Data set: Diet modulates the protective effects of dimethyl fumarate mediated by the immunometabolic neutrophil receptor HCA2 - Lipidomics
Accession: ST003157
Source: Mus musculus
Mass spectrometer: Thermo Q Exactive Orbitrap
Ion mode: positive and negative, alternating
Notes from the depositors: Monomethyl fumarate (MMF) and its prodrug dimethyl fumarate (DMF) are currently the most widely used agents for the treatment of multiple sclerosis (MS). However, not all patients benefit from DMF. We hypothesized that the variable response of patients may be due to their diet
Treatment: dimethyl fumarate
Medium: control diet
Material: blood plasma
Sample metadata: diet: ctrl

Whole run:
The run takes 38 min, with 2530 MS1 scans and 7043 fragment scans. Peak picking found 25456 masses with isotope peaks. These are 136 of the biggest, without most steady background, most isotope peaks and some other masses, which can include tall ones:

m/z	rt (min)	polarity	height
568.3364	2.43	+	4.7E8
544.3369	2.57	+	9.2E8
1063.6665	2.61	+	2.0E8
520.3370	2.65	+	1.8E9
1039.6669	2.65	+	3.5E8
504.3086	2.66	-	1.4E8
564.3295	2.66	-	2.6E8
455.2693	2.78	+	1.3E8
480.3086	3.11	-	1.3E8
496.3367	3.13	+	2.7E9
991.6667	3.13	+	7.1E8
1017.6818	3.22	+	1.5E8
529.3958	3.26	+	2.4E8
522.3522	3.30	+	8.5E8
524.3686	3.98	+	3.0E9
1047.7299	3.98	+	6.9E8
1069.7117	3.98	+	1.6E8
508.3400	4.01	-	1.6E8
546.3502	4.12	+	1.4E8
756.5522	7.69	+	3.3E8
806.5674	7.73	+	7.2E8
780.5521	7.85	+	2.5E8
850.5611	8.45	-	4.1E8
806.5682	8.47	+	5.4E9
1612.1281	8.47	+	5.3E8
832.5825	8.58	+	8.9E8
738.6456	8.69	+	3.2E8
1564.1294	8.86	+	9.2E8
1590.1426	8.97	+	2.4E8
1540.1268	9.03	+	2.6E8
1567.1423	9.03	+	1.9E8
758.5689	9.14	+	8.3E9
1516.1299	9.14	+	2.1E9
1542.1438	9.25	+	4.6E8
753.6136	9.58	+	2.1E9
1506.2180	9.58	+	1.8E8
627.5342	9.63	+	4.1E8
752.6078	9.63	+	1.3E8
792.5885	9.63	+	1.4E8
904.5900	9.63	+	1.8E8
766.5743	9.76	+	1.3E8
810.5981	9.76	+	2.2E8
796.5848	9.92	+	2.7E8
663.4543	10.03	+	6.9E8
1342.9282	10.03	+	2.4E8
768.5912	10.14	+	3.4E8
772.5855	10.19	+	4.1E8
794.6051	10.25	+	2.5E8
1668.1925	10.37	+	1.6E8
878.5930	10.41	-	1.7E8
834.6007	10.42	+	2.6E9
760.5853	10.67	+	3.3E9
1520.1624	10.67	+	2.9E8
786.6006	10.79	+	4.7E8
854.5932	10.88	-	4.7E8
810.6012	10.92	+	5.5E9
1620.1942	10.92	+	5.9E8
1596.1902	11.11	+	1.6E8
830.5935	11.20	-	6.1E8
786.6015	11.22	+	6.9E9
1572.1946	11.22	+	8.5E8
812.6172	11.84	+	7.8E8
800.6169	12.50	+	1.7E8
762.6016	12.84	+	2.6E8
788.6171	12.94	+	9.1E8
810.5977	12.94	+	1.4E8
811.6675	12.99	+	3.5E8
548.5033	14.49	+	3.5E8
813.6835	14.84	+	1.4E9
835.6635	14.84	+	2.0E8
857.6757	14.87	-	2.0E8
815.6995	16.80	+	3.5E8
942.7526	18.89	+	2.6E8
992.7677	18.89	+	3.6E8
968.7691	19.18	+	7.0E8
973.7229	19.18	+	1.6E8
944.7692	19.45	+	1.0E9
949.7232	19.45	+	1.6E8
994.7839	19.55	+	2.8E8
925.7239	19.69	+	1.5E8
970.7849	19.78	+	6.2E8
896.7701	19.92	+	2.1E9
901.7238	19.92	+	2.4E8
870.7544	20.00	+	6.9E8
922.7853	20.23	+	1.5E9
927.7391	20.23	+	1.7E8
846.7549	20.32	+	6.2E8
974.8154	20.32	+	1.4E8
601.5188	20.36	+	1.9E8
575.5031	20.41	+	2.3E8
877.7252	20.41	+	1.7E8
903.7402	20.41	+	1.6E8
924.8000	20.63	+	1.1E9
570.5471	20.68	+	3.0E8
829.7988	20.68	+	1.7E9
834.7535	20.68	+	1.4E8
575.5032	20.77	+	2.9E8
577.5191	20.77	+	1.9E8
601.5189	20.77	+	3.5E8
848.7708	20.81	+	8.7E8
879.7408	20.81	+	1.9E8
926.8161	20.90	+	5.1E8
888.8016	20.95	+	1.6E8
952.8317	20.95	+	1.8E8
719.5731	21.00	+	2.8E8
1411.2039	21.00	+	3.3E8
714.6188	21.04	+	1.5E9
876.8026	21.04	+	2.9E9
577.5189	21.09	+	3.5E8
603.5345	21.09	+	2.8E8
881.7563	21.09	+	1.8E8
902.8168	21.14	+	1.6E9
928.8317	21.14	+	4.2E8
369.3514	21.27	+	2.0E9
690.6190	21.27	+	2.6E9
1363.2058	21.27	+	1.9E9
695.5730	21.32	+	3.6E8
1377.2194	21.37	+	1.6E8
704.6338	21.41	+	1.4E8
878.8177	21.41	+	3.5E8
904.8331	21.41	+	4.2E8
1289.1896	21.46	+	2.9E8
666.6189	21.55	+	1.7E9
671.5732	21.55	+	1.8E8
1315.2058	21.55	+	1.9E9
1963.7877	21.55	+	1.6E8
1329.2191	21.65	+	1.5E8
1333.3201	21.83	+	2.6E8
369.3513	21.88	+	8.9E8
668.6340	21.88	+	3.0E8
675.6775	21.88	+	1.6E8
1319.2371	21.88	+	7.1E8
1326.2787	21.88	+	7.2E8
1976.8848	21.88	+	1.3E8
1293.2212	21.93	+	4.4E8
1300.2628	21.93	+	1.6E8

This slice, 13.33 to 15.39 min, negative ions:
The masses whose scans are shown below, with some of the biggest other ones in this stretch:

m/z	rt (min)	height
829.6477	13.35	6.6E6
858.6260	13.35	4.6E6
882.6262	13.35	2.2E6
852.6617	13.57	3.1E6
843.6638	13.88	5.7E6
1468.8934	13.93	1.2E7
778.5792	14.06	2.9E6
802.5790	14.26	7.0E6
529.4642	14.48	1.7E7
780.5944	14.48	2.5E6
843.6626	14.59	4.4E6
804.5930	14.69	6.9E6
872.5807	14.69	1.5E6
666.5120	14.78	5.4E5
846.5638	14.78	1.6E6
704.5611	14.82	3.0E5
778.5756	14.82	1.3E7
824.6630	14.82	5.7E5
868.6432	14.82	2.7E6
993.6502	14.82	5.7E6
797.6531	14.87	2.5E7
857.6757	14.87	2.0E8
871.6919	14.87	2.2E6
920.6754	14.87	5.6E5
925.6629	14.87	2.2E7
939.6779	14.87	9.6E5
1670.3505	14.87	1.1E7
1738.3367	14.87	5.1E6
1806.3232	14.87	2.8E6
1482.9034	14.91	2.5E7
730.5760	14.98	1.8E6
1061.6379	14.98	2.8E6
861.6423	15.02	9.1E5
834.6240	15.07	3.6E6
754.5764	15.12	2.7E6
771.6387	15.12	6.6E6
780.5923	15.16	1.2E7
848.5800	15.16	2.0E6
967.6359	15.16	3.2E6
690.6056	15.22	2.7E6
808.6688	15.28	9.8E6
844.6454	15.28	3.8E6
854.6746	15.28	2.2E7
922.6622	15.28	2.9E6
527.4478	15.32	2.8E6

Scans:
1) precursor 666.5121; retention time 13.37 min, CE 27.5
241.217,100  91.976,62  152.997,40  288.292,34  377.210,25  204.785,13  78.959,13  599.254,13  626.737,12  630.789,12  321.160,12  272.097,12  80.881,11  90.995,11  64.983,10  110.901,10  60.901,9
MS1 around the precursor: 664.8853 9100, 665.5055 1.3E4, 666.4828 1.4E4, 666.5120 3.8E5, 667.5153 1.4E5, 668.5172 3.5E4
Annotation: Tentative formulas, best first: C35H73NO8P-, score 0.32.

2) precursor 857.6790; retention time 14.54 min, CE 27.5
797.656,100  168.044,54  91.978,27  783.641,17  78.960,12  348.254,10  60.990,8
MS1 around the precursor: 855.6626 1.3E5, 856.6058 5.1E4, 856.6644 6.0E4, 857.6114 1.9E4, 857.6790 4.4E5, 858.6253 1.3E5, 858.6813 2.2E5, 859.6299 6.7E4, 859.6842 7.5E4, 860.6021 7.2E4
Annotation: SM 42:2;O2, C47H93N2O6P, [M+HCOO]-; sphingomyelin by its class-specific fragments. Only the total of carbons and double bonds is known.
Annotated peaks: 797.656 C46H90N2O6P- (loss of C2H4O2) | 783.641 C45H88N2O6P- (loss of C3H6O2) | 348.254 C21H34NO3- | 168.044 C4H11NO4P- | 78.960 O3P-

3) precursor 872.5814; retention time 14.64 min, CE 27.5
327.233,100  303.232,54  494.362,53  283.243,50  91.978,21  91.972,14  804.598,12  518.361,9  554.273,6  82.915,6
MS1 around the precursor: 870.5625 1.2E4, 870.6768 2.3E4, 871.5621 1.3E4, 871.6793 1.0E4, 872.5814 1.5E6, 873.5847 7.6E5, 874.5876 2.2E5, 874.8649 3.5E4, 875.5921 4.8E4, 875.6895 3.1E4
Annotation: Likely the lipid PE O-42:6 (C47H84NO7P, [M-H+HCOONa]-). This ion alone may not settle the call. Confidence 0.76.

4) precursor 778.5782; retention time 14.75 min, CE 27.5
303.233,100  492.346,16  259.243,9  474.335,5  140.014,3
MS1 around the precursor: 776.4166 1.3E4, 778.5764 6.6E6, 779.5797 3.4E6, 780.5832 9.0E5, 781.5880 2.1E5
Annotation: Ion C45H81NO7P-, likely [M-H]- of C45H82NO7P; structure open. Confidence 0.99. Class: Glycerophospholipids.
Annotated peaks: 492.346 C25H51NO6P- | 474.335 C25H49NO5P- | 303.233 C20H31O2- | 259.243 C19H31-

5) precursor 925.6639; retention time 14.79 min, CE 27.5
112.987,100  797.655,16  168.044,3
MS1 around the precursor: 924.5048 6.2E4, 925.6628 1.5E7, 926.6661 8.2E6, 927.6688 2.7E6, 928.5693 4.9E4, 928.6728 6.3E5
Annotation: This mass peaks at the same time as that of scan 2, and together they fit one molecule, C47H93N2O6P, as [M+HCOO]- there and [M+HCOO+HCOONa]- here. That would make the ion C49H95N2NaO10P-.
Annotated peaks: 112.987 C2H2NaO4-

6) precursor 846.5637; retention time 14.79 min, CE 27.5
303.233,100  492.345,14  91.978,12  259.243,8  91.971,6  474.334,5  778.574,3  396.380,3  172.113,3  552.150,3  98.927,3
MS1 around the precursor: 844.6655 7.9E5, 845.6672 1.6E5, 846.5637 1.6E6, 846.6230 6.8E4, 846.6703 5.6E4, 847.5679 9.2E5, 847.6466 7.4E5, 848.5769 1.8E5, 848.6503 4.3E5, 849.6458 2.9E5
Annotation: Appears at about the same time as scan 4, and the two masses fit one molecule, C45H82NO7P, as [M-H]- there and [M-H+HCOONa]- here. [M-H+HCOONa]- of PE O-40:5, C45H82NO7P. This ion alone may not settle the call. Confidence 0.91.

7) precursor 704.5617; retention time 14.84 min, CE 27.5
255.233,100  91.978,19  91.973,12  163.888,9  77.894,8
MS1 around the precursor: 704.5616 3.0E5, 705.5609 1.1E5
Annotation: Likely the lipid PE O-34:0 (C39H80NO7P, [M-H]-). A better scan would help confirm this. Confidence 0.75.
Annotated peaks: 255.233 C16H31O2-

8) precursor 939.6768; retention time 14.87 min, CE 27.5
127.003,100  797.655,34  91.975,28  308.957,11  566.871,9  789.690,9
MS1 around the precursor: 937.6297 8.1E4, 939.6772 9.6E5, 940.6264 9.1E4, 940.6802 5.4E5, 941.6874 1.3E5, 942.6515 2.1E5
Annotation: Composition C50H97N2NaO10P-; not identified further. This ion alone may not settle the call. Confidence 0.96.
Annotated peaks: 127.003 C3H4NaO4-

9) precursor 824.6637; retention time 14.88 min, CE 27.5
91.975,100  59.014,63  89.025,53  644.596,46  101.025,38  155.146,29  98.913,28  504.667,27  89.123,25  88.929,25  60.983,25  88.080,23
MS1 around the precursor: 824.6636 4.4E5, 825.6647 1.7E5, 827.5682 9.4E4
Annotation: Likely the lipid HexCer 42:2;O3 (C48H91NO9, [M-H]-). A better scan would help confirm this. Confidence 0.83.
Annotated peaks: 155.146 C10H19O- | 101.025 C4H5O3- | 89.025 C3H5O3- | 59.014 C2H3O2-

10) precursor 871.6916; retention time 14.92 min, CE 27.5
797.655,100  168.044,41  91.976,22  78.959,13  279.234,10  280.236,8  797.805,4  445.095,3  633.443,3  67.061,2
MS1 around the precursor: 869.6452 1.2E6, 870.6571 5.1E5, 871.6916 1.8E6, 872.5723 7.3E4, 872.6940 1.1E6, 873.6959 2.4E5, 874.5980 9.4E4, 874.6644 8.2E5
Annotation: Ion C49H96N2O8P-, likely [M+CH3COO]- of C47H93N2O6P; structure open. Confidence 0.95. Class: Sphingolipids.
Annotated peaks: 797.655 C46H90N2O6P- (loss of C3H6O2) | 279.234 C18H31O2- | 168.044 C4H11NO4P- | 78.959 O3P-

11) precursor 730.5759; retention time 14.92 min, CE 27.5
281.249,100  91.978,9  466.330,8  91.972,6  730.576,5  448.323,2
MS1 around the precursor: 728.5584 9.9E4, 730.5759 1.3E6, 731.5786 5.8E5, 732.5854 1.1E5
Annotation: Ion C41H81NO7P-, likely [M-H]- of C41H82NO7P; structure open. Confidence 0.98. Class: Glycerophospholipids.
Annotated peaks: 730.576 C41H81NO7P- (precursor) | 466.330 C23H49NO6P- | 281.249 C18H33O2-

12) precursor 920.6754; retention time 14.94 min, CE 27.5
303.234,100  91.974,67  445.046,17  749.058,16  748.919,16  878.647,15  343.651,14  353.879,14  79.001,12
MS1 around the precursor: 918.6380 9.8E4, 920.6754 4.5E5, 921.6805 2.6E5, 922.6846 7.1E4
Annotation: Tentative composition C53H95NO9P-. Confidence 0.64.
Annotated peaks: 878.647 C51H91O9P-• | 303.234 C20H31O2-

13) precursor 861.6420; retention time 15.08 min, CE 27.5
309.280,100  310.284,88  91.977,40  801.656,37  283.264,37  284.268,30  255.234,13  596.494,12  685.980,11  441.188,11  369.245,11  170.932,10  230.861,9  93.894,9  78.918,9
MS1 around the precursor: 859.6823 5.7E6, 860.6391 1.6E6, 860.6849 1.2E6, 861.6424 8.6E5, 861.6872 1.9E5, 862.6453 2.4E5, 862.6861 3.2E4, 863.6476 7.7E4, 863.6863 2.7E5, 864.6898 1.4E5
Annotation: Tentative composition C47H91NO10P-. What was isolated is the M+1 isotope of that ion.

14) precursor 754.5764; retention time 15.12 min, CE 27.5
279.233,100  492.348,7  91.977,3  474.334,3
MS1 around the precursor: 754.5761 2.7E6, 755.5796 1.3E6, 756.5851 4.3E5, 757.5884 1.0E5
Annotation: [M-H]- of PE O-38:3, C43H82NO7P. Confidence 0.92.
Annotated peaks: 492.348 C25H51NO6P- | 279.233 C18H31O2-

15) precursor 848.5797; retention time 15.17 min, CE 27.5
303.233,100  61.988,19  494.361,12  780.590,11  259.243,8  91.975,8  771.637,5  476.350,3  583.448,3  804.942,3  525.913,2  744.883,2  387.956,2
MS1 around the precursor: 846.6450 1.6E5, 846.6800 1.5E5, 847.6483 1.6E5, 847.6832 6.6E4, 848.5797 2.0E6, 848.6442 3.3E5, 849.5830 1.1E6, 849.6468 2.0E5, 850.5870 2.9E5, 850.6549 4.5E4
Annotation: Composition C46H84NNaO9P-; not identified further. This ion alone may not settle the call. Confidence 0.94.

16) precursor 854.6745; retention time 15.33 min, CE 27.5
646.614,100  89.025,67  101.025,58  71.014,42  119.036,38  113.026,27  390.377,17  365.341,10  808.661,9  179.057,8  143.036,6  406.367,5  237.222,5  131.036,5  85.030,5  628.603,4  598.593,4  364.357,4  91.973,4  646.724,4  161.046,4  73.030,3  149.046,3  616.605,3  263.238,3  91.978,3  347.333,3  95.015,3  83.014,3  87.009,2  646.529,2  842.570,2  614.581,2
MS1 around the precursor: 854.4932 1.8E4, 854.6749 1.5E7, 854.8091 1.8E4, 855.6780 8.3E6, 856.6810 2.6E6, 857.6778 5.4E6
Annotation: Composition C49H92NO10-; not identified further. Confidence 0.99.
Annotated peaks: 646.614 C42H80NO3- | 598.593 C41H76NO- | 406.367 C26H48NO2- | 390.377 C26H48NO- | 237.222 C16H29O- | 179.057 C6H11O6- | 143.036 C6H7O4- | 131.036 C5H7O4- | 119.036 C4H7O4- | 113.026 C5H5O3- | 101.025 C4H5O3- | 89.025 C3H5O3- | 85.030 C4H5O2- | 71.014 C3H3O2-

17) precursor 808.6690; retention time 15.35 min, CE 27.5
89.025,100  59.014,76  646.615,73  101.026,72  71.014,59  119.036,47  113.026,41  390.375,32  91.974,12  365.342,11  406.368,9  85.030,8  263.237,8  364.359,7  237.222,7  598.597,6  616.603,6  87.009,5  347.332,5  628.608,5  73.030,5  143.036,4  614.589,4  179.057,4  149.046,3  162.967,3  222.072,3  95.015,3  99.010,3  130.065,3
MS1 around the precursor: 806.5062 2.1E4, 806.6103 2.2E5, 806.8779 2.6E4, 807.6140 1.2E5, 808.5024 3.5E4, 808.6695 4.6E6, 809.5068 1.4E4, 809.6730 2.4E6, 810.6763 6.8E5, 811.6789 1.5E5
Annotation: Comes out with scan 16, and together they fit one molecule, C48H91NO8, as [M+HCOO]- there and [M-H]- here. The ion is then C48H90NO8-.
Annotated peaks: 646.615 C42H80NO3- | 628.608 C42H78NO2- | 616.603 C41H78NO2- | 598.597 C41H76NO- | 406.368 C26H48NO2- | 390.375 C26H48NO- | 365.342 C24H45O2- | 364.359 C24H46NO- | 347.332 C24H43O- | 263.237 C18H31O- | 237.222 C16H29O- | 143.036 C6H7O4- | 119.036 C4H7O4- | 113.026 C5H5O3- | 101.026 C4H5O3- | 89.025 C3H5O3- | 87.009 C3H3O3- | 85.030 C4H5O2- | 73.030 C3H5O2- | 71.014 C3H3O2- | 59.014 C2H3O2-

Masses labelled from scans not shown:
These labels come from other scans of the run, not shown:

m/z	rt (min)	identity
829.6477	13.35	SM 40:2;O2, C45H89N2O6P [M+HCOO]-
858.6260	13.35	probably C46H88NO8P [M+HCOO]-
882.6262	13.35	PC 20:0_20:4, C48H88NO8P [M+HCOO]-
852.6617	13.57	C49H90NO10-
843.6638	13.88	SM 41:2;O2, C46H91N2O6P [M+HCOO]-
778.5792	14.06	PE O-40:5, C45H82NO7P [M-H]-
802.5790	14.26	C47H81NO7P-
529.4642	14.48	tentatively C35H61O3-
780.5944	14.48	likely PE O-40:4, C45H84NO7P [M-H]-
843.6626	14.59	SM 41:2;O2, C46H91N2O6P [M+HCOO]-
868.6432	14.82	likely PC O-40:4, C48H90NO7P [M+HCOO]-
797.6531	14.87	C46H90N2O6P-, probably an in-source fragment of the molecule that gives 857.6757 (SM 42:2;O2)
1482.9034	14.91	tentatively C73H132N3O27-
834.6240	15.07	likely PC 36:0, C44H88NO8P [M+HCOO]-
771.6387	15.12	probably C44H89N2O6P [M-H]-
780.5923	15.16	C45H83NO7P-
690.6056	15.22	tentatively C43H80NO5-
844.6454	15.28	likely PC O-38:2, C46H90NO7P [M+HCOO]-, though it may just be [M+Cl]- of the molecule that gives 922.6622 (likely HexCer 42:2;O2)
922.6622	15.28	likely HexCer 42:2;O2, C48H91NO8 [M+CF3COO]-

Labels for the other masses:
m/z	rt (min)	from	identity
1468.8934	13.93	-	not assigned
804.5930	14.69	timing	probably [M-H]- of the molecule that gives 872.5807 (likely PE O-42:6)
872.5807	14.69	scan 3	likely PE O-42:6, C47H84NO7P [M-H+HCOONa]-
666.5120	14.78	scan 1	not assigned
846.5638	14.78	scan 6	likely PE O-40:5, C45H82NO7P [M-H+HCOONa]-
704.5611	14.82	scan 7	likely PE O-34:0, C39H80NO7P [M-H]-
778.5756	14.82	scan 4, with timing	probably [M-H]- of the molecule that gives 846.5638 (likely PE O-40:5)
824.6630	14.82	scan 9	likely HexCer 42:2;O3, C48H91NO9 [M-H]-
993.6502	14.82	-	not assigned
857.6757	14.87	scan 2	SM 42:2;O2, C47H93N2O6P [M+HCOO]-
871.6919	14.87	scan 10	probably C47H93N2O6P [M+CH3COO]-
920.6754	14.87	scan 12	tentatively C53H95NO9P-
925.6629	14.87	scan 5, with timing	probably [M+HCOO+HCOONa]- of the molecule that gives 857.6757 (SM 42:2;O2)
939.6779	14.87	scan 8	probably C50H97N2NaO10P-
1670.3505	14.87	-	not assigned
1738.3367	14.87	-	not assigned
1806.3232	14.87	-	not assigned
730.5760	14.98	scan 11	probably C41H82NO7P [M-H]-
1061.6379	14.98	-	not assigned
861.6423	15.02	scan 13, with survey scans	probably an isotope peak of 860.6391
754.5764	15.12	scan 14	PE O-38:3, C43H82NO7P [M-H]-
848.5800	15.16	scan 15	probably C46H84NNaO9P-
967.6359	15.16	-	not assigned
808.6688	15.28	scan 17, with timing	probably [M-H]- of the molecule that gives 922.6622 (likely HexCer 42:2;O2)
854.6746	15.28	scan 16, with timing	probably [M+HCOO]- of the molecule that gives 922.6622 (likely HexCer 42:2;O2)
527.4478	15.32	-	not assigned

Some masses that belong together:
- At 14.69 min, 2 masses probably come from one molecule, likely PE O-42:6 (C47H84NO7P): 872.5807 [M-H+HCOONa]- and 804.5930 [M-H]-.
- At 14.78 min, 2 masses probably come from one molecule, likely PE O-40:5 (C45H82NO7P): 846.5638 [M-H+HCOONa]- and 778.5756 [M-H]-.
- At 14.87 min, 3 masses probably come from one molecule, SM 42:2;O2 (C47H93N2O6P): 857.6757 [M+HCOO]-, 925.6629 [M+HCOO+HCOONa]- and 797.6531 fragment.
- At 15.28 min, 3 masses probably come from one molecule, likely HexCer 42:2;O2 (C48H91NO8): 922.6622 [M+CF3COO]-, 808.6688 [M-H]- and 854.6746 [M+HCOO]-.